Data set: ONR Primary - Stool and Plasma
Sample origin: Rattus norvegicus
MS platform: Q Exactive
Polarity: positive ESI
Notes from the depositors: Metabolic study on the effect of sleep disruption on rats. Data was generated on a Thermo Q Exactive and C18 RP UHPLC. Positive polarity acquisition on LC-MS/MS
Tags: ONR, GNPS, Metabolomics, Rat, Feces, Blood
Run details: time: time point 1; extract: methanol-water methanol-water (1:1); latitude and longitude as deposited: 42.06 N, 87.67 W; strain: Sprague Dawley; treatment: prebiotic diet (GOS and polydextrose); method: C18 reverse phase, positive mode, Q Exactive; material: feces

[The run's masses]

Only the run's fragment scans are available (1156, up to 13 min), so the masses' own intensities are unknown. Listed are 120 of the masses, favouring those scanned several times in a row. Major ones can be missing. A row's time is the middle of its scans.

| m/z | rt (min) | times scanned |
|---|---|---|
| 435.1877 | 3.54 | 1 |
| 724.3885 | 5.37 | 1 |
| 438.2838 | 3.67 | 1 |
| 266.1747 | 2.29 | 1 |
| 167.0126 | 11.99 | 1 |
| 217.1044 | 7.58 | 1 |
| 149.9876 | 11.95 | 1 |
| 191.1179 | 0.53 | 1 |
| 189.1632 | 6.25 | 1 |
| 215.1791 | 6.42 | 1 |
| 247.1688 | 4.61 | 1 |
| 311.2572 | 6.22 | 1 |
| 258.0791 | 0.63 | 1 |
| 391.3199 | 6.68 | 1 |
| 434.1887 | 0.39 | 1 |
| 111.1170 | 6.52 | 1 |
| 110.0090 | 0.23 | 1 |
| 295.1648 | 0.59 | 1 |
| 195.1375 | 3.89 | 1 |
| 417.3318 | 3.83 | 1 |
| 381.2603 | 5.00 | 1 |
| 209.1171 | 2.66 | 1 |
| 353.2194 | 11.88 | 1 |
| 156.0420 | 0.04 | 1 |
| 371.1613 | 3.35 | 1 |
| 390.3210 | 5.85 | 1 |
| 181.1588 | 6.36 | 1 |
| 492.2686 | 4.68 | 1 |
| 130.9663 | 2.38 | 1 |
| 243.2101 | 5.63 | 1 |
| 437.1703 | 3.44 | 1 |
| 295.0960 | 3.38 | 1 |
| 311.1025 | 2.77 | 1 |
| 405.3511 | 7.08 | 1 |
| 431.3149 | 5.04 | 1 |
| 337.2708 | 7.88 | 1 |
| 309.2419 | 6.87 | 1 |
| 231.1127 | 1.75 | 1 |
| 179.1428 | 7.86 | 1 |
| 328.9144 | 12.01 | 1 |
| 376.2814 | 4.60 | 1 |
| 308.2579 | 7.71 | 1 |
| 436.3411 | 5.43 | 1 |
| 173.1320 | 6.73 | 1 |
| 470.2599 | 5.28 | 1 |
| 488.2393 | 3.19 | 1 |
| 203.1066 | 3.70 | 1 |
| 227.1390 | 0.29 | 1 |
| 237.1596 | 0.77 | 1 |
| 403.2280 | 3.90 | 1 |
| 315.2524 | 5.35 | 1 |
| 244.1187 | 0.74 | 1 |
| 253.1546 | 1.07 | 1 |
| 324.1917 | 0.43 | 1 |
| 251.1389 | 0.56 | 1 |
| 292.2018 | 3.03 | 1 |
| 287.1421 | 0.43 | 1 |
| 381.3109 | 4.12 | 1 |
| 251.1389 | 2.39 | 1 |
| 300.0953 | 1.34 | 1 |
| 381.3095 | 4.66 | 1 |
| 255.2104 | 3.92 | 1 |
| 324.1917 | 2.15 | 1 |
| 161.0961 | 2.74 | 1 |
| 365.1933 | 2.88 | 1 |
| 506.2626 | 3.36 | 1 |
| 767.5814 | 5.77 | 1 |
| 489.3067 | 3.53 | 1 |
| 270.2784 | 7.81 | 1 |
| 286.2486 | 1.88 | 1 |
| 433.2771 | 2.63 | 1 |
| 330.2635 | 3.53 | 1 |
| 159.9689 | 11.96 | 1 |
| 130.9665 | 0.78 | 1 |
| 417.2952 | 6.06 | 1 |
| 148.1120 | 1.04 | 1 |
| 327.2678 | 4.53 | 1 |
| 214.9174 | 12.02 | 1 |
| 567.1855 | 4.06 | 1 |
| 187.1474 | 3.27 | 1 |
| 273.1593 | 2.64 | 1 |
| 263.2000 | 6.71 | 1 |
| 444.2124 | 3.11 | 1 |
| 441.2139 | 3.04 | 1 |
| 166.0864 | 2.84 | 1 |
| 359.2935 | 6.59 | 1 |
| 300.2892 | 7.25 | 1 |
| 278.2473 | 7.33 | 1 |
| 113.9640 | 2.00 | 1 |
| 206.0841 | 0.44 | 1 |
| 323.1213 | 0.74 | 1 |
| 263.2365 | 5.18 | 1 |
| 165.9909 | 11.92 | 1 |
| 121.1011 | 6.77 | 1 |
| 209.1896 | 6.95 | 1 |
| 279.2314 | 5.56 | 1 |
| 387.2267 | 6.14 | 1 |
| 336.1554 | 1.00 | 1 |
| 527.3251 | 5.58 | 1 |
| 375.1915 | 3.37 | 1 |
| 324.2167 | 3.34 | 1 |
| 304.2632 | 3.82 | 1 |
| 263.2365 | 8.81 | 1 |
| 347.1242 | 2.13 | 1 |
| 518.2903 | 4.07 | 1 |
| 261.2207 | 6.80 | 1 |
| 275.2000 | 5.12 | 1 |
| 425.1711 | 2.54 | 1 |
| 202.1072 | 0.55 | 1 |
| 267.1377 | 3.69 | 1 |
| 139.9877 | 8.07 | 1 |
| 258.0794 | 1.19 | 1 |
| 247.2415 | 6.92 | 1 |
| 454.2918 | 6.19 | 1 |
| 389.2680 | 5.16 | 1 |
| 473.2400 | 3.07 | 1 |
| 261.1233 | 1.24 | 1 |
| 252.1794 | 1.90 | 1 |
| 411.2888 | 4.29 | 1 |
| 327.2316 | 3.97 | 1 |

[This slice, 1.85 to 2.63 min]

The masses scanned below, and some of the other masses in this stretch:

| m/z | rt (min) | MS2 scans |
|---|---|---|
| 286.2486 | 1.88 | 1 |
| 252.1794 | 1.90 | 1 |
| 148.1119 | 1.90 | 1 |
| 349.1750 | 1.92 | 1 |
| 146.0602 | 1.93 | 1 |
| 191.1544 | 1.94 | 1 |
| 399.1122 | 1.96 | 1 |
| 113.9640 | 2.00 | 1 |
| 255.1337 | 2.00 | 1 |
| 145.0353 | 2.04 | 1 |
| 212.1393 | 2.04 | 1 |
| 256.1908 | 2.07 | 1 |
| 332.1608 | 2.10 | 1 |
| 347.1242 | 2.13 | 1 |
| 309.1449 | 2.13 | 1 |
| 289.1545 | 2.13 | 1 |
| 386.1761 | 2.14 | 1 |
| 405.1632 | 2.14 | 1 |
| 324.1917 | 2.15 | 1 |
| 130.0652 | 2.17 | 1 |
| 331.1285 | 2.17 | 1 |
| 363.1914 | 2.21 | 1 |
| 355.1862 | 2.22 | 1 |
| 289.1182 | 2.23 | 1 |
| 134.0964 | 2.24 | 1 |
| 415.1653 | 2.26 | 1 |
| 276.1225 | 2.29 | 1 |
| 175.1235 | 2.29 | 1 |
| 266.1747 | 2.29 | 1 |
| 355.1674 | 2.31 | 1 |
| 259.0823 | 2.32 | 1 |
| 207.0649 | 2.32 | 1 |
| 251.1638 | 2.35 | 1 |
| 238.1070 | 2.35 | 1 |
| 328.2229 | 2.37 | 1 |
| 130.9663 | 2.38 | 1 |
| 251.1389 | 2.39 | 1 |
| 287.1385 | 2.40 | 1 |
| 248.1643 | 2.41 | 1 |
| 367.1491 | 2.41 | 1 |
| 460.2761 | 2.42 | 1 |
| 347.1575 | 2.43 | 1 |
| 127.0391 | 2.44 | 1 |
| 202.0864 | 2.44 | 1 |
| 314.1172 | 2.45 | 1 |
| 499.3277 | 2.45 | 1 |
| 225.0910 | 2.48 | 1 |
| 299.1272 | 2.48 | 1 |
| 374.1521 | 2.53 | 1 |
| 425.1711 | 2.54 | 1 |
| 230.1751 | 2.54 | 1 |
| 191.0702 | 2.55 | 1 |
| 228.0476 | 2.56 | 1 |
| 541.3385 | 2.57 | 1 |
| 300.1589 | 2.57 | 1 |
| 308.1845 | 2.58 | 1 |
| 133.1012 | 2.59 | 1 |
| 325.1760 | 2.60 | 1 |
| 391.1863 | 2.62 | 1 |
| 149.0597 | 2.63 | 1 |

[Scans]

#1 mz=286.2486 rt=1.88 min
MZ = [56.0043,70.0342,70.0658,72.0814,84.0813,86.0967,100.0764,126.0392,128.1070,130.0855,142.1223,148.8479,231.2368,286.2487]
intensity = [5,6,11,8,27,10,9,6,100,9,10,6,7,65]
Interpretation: Ion C15H32N3O2+, likely [M+H]+ of C15H31N3O2; structure open.
Possible structures for C15H31N3O2 [M+H]+ (probability): 0.09 CCCC(=O)NCCCCNCCCNC(=O)CCC (in silico); 0.06 CC(C)C(=O)NCCCCNCCCNC(=O)C(C)C (in silico); 0.85 something else
Fragment ions: 286.2487 = precursor; 142.1223 = C8H16NO+ loss of C7H16N2O; 130.0855 = C6H12NO2+ loss of C9H20N2; 128.1070 = C7H14NO+ loss of C8H18N2O; 100.0764 = C5H10NO+ loss of C10H22N2O; 86.0967 = C5H12N+; 84.0813 = C5H10N+; 72.0814 = C4H10N+; 70.0658 = C4H8N+

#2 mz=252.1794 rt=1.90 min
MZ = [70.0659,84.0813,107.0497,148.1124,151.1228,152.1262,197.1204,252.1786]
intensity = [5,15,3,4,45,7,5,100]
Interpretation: Low-mass fragments fit 148.1124 C10H14N+, 84.0813 C5H10N+, 70.0659 C4H8N+. No confident formula. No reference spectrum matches.

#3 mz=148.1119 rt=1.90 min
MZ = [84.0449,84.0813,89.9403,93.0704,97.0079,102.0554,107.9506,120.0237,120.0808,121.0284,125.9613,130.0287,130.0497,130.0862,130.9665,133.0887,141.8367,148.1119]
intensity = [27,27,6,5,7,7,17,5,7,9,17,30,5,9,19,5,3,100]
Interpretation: Precursor loses C2H4 to 120.0808. Low-mass fragments fit 120.0808 C8H10N+, 93.0704 C7H9+, 84.0813 C5H10N+. No confident formula. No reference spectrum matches.

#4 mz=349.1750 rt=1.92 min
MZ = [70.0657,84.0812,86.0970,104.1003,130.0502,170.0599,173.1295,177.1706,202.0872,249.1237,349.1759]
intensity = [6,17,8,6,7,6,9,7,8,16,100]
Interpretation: Best ion formula, uncertain: C18H25N2O5+. A better scan would help confirm this.
Fragment ions: 349.1759 = precursor; 249.1237 = C13H17N2O3+ loss of C5H8O2; 202.0872 = C12H12NO2+ loss of C6H13NO3; 173.1295 = C8H17N2O2+ loss of C10H8O3; 170.0599 = C11H8NO+ loss of C7H17NO4; 130.0502 = C5H8NO3+; 86.0970 = C5H12N+; 84.0812 = C5H10N+; 70.0657 = C4H8N+

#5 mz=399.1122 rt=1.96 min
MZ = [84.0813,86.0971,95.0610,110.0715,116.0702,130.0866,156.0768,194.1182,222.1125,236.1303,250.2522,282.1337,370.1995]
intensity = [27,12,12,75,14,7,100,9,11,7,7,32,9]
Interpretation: Low-mass fragments fit 156.0768 C6H10N3O2+, 130.0866 C6H12NO2+, 116.0702 C5H10NO2+, 110.0715 C5H8N3+, 95.0610 C5H7N2+, 86.0971 C5H12N+, 84.0813 C5H10N+. No confident formula. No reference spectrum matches.

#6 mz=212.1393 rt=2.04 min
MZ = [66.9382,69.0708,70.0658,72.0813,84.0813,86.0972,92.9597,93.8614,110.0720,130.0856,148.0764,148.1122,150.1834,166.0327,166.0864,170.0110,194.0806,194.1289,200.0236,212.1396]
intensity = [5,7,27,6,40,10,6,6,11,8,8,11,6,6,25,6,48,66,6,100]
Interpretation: Best ion formula, uncertain: C10H18N3O2+. Another ion of the same compound would help confirm this.
Fragment ions: 212.1396 = precursor; 194.1289 = C10H16N3O+ loss of H2O; 166.0864 = C9H12NO2+ loss of CH6N2; 148.0764 = C9H10NO+; 130.0856 = C6H12NO2+ loss of C4H6N2; 110.0720 = C5H8N3+ loss of C5H10O2; 86.0972 = C5H12N+ loss of C5H6N2O2; 84.0813 = C5H10N+ loss of C5H8N2O2; 72.0813 = C4H10N+ loss of C6H8N2O2; 70.0658 = C4H8N+ loss of C6H10N2O2; 69.0708 = C5H9+ loss of C5H9N3O2

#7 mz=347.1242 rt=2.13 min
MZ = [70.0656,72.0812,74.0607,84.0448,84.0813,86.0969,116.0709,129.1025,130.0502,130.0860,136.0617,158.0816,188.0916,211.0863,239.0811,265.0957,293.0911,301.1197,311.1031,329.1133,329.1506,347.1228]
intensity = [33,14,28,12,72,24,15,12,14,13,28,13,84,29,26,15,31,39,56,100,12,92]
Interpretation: Precursor loses 2 H2O to 311.1031, CH2O2 to 301.1197. Ranked ion formulas (unconfirmed): C17H19N2O6+, score 0.75. The first would be C17H18N2O6 as [M+H]+. If C17H19N2O6+: assigned ions: 329.1133 C17H17N2O5+, 311.1031 C17H15N2O4+, 301.1197 C16H17N2O4+, 239.0811 C14H11N2O2+, 211.0863 C13H11N2O+, 188.0916 C8H14NO4+, 158.0816 C7H12NO3+, 130.0860 C6H12NO2+, 130.0502 C5H8NO3+, 129.1025 C6H13N2O+, 116.0709 C5H10NO2+, 86.0969 C5H12N+, 84.0813 C5H10N+, 84.0448 C4H6NO+, 74.0607 C3H8NO+, 72.0812 C4H10N+, 70.0656 C4H8N+. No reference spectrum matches.

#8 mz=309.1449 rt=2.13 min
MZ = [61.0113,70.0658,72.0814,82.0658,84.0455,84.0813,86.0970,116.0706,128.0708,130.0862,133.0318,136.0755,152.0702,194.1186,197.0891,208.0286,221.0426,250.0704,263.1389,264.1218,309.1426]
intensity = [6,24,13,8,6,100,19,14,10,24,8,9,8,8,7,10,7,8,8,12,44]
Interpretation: Ranked ion formulas (unconfirmed): C15H21N2O5+, score 0.52. The first would be C15H20N2O5 as [M+H]+. If C15H21N2O5+: fragments: 263.1389 C14H19N2O3+, 250.0704 C12H12NO5+, 194.1186 C11H16NO2+, 152.0702 C8H10NO2+, 136.0755 C8H10NO+, 130.0862 C6H12NO2+, 128.0708 C6H10NO2+, 116.0706 C5H10NO2+, 86.0970 C5H12N+, 84.0813 C5H10N+, 82.0658 C5H8N+, 72.0814 C4H10N+, 70.0658 C4H8N+. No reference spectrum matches.

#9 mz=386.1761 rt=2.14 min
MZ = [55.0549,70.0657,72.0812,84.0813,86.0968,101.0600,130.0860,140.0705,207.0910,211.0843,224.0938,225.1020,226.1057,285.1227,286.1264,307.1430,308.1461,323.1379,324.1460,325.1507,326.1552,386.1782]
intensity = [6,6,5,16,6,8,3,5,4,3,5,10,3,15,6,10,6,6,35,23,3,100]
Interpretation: Low-mass fragments fit 101.0600 C5H9O2+, 86.0968 C5H12N+, 84.0813 C5H10N+, 72.0812 C4H10N+, 70.0657 C4H8N+, 55.0549 C4H7+. No confident formula. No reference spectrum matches.

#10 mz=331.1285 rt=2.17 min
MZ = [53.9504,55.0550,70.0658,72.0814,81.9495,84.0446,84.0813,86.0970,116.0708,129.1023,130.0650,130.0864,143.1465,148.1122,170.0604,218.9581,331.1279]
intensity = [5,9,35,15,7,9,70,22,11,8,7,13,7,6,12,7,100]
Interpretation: Ranked ion formulas (unconfirmed): C17H19N2O5+, score 0.85. The first would be C17H18N2O5 as [M+H]+. If C17H19N2O5+: fragment formulas: 170.0604 C11H8NO+, 148.1122 C10H14N+, 130.0864 C6H12NO2+, 130.0650 C9H8N+, 129.1023 C6H13N2O+, 116.0708 C5H10NO2+, 86.0970 C5H12N+, 84.0813 C5H10N+, 84.0446 C4H6NO+, 72.0814 C4H10N+, 70.0658 C4H8N+, 55.0550 C4H7+. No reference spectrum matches.

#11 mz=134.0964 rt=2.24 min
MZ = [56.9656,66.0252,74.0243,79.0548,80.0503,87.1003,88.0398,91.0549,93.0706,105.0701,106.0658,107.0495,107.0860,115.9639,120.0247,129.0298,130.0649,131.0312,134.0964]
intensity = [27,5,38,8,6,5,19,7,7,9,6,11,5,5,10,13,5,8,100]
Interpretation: Best ion formula, uncertain: C9H12N+. The call may need more than this one scan.

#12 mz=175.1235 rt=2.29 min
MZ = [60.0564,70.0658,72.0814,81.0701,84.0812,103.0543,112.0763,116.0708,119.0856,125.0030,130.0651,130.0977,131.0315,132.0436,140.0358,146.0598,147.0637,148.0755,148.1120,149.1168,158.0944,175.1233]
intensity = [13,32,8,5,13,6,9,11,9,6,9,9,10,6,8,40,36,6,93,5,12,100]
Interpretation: Ion C11H15N2+, likely [M+H]+ of C11H14N2; structure open.
Fragment ions: 175.1233 = precursor; 148.1120 = C10H14N+ loss of HCN; 130.0651 = C9H8N+ loss of C2H7N; 119.0856 = C9H11+ loss of C2H4N2; 103.0543 = C8H7+ loss of C3H8N2; 84.0812 = C5H10N+ loss of C6H5N; 81.0701 = C6H9+ loss of C5H6N2; 72.0814 = C4H10N+ loss of C7H5N; 70.0658 = C4H8N+ loss of C7H7N

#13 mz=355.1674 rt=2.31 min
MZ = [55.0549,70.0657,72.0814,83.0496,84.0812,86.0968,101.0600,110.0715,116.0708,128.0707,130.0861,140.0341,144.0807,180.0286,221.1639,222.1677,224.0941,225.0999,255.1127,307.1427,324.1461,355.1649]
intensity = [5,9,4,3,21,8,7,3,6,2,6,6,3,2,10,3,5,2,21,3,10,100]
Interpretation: Low-mass fragments fit 144.0807 C10H10N+, 140.0341 C6H6NO3+, 128.0707 C6H10NO2+, 116.0708 C5H10NO2+, 110.0715 C5H8N3+, 101.0600 C5H9O2+, 86.0968 C5H12N+, 84.0812 C5H10N+, 83.0496 C5H7O+, 72.0814 C4H10N+, 70.0657 C4H8N+, 55.0549 C4H7+. No confident formula. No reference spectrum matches.

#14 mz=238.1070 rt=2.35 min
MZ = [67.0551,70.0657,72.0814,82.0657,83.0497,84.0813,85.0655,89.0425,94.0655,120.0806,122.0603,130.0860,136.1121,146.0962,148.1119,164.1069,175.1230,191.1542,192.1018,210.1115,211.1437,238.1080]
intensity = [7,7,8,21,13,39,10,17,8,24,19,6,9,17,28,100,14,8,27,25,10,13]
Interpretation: Ion C12H16NO4+, likely [M+H]+ of C12H15NO4; structure open.
Fragment ions: 238.1080 = precursor; 192.1018 = C11H14NO2+ loss of CH2O2; 164.1069 = C10H14NO+ loss of C2H2O3; 148.1119 = C10H14N+ loss of C2H2O4; 146.0962 = C10H12N+ loss of C2H4O4; 136.1121 = C9H14N+ loss of C3H2O4; 130.0860 = C6H12NO2+ loss of C6H4O2; 122.0603 = C7H8NO+ loss of C5H8O3; 120.0806 = C8H10N+ loss of C4H6O4; 94.0655 = C6H8N+ loss of C6H8O4; 85.0655 = C5H9O+ loss of C7H7NO3; 84.0813 = C5H10N+ loss of C7H6O4; 83.0497 = C5H7O+ loss of C7H9NO3; 82.0657 = C5H8N+ loss of C7H8O4; 72.0814 = C4H10N+ loss of C8H6O4; 70.0657 = C4H8N+ loss of C8H8O4; 67.0551 = C5H7+ loss of C7H9NO4

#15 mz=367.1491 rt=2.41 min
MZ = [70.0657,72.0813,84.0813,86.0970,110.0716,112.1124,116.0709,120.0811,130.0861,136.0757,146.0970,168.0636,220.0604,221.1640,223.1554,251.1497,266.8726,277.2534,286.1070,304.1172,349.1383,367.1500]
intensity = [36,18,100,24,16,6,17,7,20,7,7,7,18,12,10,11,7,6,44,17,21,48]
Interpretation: Ranked ion formulas (unconfirmed): C17H23N2O7+, score 0.82. The first would be C17H22N2O7 as [M+H]+. If C17H23N2O7+: peaks explained: 304.1172 C16H18NO5+, 286.1070 C16H16NO4+, 220.0604 C11H10NO4+, 146.0970 C10H12N+, 136.0757 C8H10NO+, 130.0861 C6H12NO2+, 120.0811 C8H10N+, 116.0709 C5H10NO2+, 112.1124 C7H14N+, 86.0970 C5H12N+, 84.0813 C5H10N+, 72.0813 C4H10N+, 70.0657 C4H8N+. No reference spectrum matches.

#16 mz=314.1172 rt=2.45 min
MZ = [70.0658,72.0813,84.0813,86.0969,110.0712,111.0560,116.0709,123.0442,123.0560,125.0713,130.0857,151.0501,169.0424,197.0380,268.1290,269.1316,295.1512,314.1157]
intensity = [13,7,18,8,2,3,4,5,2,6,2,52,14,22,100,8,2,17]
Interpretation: Low-mass fragments fit 125.0713 C6H9N2O+, 86.0969 C5H12N+, 84.0813 C5H10N+, 72.0813 C4H10N+, 70.0658 C4H8N+. No confident formula. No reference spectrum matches.

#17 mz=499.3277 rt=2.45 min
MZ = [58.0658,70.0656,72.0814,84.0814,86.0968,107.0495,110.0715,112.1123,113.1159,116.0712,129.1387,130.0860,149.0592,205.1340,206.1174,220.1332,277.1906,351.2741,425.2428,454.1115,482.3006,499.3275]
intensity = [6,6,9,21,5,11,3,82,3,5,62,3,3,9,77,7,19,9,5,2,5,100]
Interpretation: [M+H]+ of C28H42N4O4; a weak lead is O=C(CCc1ccccc1O)NCCCNCCCCNCCCNC(=O)CCc1ccccc1O or something close to it.
Possible structures for C28H42N4O4 [M+H]+ (probability): 0.17 O=C(CCc1ccccc1O)NCCCNCCCCNCCCNC(=O)CCc1ccccc1O; 0.07 NCCCNCCCCN(CCCNC(=O)CCc1ccc(O)cc1)C(=O)CCc1ccc(O)cc1 (in silico); 0.04 O=C(CCc1ccc(O)cc1)NCCCNCCCCNCCCNC(=O)CCc1ccc(O)cc1; 0.72 something else
Fragment ions: 499.3275 = precursor; 482.3006 = C28H40N3O4+ loss of NH3; 425.2428 = C25H33N2O4+ loss of C3H10N2; 277.1906 = C16H25N2O2+; 220.1332 = C13H18NO2+; 206.1174 = C12H16NO2+; 205.1340 = C12H17N2O+; 129.1387 = C7H17N2+; 116.0712 = C5H10NO2+; 112.1123 = C7H14N+; 110.0715 = C5H8N3+; 107.0495 = C7H7O+; 86.0968 = C5H12N+; 84.0814 = C5H10N+; 72.0814 = C4H10N+; 70.0656 = C4H8N+; 58.0658 = C3H8N+

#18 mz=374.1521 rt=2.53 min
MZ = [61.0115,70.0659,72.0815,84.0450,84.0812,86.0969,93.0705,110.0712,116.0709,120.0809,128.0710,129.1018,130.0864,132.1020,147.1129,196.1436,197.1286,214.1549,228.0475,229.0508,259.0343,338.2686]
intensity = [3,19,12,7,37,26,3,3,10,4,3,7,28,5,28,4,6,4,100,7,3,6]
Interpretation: Low-mass fragments fit 147.1129 C6H15N2O2+, 132.1020 C6H14NO2+, 130.0864 C6H12NO2+, 116.0709 C5H10NO2+, 86.0969 C5H12N+, 84.0812 C5H10N+, 84.0450 C4H6NO+, 72.0815 C4H10N+, 70.0659 C4H8N+. Ranked ion formulas (unconfirmed): C19H24N3O3S+, score 0.28. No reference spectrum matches.

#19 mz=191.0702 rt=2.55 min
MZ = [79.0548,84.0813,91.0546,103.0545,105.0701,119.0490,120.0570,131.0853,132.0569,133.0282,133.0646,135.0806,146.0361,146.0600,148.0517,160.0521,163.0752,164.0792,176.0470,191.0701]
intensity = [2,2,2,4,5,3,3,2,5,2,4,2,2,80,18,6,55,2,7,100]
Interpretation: Likely 3,4-Dimethoxycinnamic acid, COc1ccc(C=CC(=O)O)cc1OC (C11H12O4, [M+H-H2O]+).

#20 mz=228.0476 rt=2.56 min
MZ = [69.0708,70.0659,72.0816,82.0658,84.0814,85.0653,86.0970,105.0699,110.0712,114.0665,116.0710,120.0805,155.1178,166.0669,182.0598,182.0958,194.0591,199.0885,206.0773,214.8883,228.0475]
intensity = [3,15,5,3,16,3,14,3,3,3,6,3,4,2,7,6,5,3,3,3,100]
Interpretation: Low-mass fragments fit 116.0710 C5H10NO2+, 72.0816 C4H10N+. No confident formula. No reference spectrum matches.

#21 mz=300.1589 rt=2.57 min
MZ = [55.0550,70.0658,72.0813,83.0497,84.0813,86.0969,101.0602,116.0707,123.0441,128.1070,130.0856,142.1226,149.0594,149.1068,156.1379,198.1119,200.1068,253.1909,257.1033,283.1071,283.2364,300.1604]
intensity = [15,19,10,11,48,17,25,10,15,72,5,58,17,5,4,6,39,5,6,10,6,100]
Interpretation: Ion formula C18H22NO3+; adduct and structure open. A better scan would help confirm this.
Fragment ions: 300.1604 = precursor; 200.1068 = C13H14NO+ loss of C5H8O2; 198.1119 = C10H16NO3+ loss of C8H6; 149.0594 = C9H9O2+ loss of C9H13NO; 142.1226 = C8H16NO+ loss of C10H6O2; 130.0856 = C6H12NO2+ loss of C12H10O; 128.1070 = C7H14NO+ loss of C11H8O2; 123.0441 = C7H7O2+ loss of C11H15NO; 116.0707 = C5H10NO2+ loss of C13H12O; 101.0602 = C5H9O2+ loss of C13H13NO; 86.0969 = C5H12N+; 84.0813 = C5H10N+; 83.0497 = C5H7O+; 72.0813 = C4H10N+; 70.0658 = C4H8N+; 55.0550 = C4H7+

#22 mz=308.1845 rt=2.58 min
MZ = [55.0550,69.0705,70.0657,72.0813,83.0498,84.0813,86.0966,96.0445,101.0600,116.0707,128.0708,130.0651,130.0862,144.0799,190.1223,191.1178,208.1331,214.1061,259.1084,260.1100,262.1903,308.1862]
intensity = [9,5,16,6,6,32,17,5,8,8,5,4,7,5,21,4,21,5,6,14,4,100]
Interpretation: Best ion formula, uncertain: C17H26NO4+. A better scan would help confirm this.
Fragment ions: 308.1862 = precursor; 208.1331 = C12H18NO2+ loss of C5H8O2; 190.1223 = C12H16NO+ loss of C5H10O3; 130.0862 = C6H12NO2+ loss of C11H14O2; 130.0651 = C9H8N+ loss of C8H18O4; 128.0708 = C6H10NO2+ loss of C11H16O2; 116.0707 = C5H10NO2+ loss of C12H16O2; 101.0600 = C5H9O2+; 96.0445 = C5H6NO+; 86.0966 = C5H12N+; 84.0813 = C5H10N+; 83.0498 = C5H7O+; 72.0813 = C4H10N+; 70.0657 = C4H8N+; 69.0705 = C5H9+; 55.0550 = C4H7+

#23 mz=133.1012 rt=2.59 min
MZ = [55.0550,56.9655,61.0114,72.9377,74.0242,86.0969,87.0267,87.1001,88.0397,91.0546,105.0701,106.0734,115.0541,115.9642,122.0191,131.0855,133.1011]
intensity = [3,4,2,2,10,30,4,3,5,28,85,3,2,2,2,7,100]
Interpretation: Precursor loses C2H4 to 105.0701, C3H6 to 91.0546. Low-mass fragments fit 131.0855 C10H11+, 105.0701 C8H9+, 91.0546 C7H7+. No confident formula. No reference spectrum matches.

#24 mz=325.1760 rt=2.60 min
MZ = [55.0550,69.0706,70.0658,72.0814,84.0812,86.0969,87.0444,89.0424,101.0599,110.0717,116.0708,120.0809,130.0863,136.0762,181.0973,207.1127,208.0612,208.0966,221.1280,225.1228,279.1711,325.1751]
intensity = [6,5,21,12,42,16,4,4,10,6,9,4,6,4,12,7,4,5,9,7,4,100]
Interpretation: Best ion formula, uncertain: C16H25N2O5+. A better scan would help confirm this.
Fragment ions: 325.1751 = precursor; 279.1711 = C15H23N2O3+ loss of CH2O2; 225.1228 = C11H17N2O3+ loss of C5H8O2; 221.1280 = C12H17N2O2+ loss of C4H8O3; 208.0966 = C11H14NO3+ loss of C5H11NO2; 208.0612 = C10H10NO4+ loss of C6H15NO; 207.1127 = C11H15N2O2+ loss of C5H10O3; 181.0973 = C9H13N2O2+ loss of C7H12O3; 136.0762 = C8H10NO+ loss of C8H15NO4; 130.0863 = C6H12NO2+ loss of C10H13NO3; 120.0809 = C8H10N+; 116.0708 = C5H10NO2+; 101.0599 = C5H9O2+; 87.0444 = C4H7O2+; 86.0969 = C5H12N+; 84.0812 = C5H10N+; 72.0814 = C4H10N+; 70.0658 = C4H8N+; 69.0706 = C5H9+; 55.0550 = C4H7+

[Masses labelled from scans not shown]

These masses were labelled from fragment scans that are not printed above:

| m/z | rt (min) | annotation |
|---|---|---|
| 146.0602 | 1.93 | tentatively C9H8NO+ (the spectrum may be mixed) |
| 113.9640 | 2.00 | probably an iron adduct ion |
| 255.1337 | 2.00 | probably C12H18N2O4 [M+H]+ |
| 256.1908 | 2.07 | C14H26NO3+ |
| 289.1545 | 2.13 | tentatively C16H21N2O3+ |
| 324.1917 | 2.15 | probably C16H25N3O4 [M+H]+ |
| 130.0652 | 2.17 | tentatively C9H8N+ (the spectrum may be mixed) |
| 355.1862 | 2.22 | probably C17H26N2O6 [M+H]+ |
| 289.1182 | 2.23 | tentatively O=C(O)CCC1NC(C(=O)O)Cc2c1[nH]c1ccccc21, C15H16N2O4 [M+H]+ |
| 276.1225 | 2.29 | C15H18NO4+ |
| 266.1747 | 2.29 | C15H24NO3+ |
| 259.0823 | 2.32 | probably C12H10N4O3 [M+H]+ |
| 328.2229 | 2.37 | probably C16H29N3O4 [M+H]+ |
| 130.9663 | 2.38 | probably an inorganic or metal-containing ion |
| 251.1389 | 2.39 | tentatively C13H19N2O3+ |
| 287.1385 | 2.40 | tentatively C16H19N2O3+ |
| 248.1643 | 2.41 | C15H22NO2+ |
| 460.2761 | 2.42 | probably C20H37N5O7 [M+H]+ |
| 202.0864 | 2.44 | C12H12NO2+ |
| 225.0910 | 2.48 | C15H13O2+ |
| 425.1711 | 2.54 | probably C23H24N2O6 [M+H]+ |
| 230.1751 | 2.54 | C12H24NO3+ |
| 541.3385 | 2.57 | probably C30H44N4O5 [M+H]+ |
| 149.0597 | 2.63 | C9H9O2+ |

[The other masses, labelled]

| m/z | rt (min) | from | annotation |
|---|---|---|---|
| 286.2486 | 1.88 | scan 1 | probably C15H31N3O2 [M+H]+ |
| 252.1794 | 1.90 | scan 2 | unknown |
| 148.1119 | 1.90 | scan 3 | unknown |
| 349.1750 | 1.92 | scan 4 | tentatively C18H25N2O5+ |
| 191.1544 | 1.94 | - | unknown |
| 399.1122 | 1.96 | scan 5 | unknown |
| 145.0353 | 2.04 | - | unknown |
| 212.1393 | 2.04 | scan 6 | tentatively C10H18N3O2+ |
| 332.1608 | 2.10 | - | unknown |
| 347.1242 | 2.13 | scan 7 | unknown |
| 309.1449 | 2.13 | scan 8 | unknown |
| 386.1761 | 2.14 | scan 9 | unknown |
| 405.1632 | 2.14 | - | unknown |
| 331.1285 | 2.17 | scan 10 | unknown |
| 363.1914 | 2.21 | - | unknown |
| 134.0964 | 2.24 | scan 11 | tentatively C9H12N+ |
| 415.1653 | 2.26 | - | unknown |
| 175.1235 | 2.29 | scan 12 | probably C11H14N2 [M+H]+ |
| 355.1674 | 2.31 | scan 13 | unknown |
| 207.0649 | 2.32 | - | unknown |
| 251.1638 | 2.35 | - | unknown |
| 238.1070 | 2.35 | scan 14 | probably C12H15NO4 [M+H]+ |
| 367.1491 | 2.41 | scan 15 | unknown |
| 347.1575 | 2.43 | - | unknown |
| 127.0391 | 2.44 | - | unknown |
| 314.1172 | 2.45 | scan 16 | unknown |
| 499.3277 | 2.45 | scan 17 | tentatively O=C(CCc1ccccc1O)NCCCNCCCCNCCCNC(=O)CCc1ccccc1O or an isomer, C28H42N4O4 [M+H]+ |
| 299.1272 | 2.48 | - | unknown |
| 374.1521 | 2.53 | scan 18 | unknown |
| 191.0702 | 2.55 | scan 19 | likely 3,4-Dimethoxycinnamic acid, C11H12O4 [M+H-H2O]+ |
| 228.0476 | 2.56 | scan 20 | unknown |
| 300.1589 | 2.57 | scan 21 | probably C18H22NO3+ |
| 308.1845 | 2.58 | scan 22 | tentatively C17H26NO4+ |
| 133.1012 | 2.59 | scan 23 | unknown |
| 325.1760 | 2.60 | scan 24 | tentatively C16H25N2O5+ |
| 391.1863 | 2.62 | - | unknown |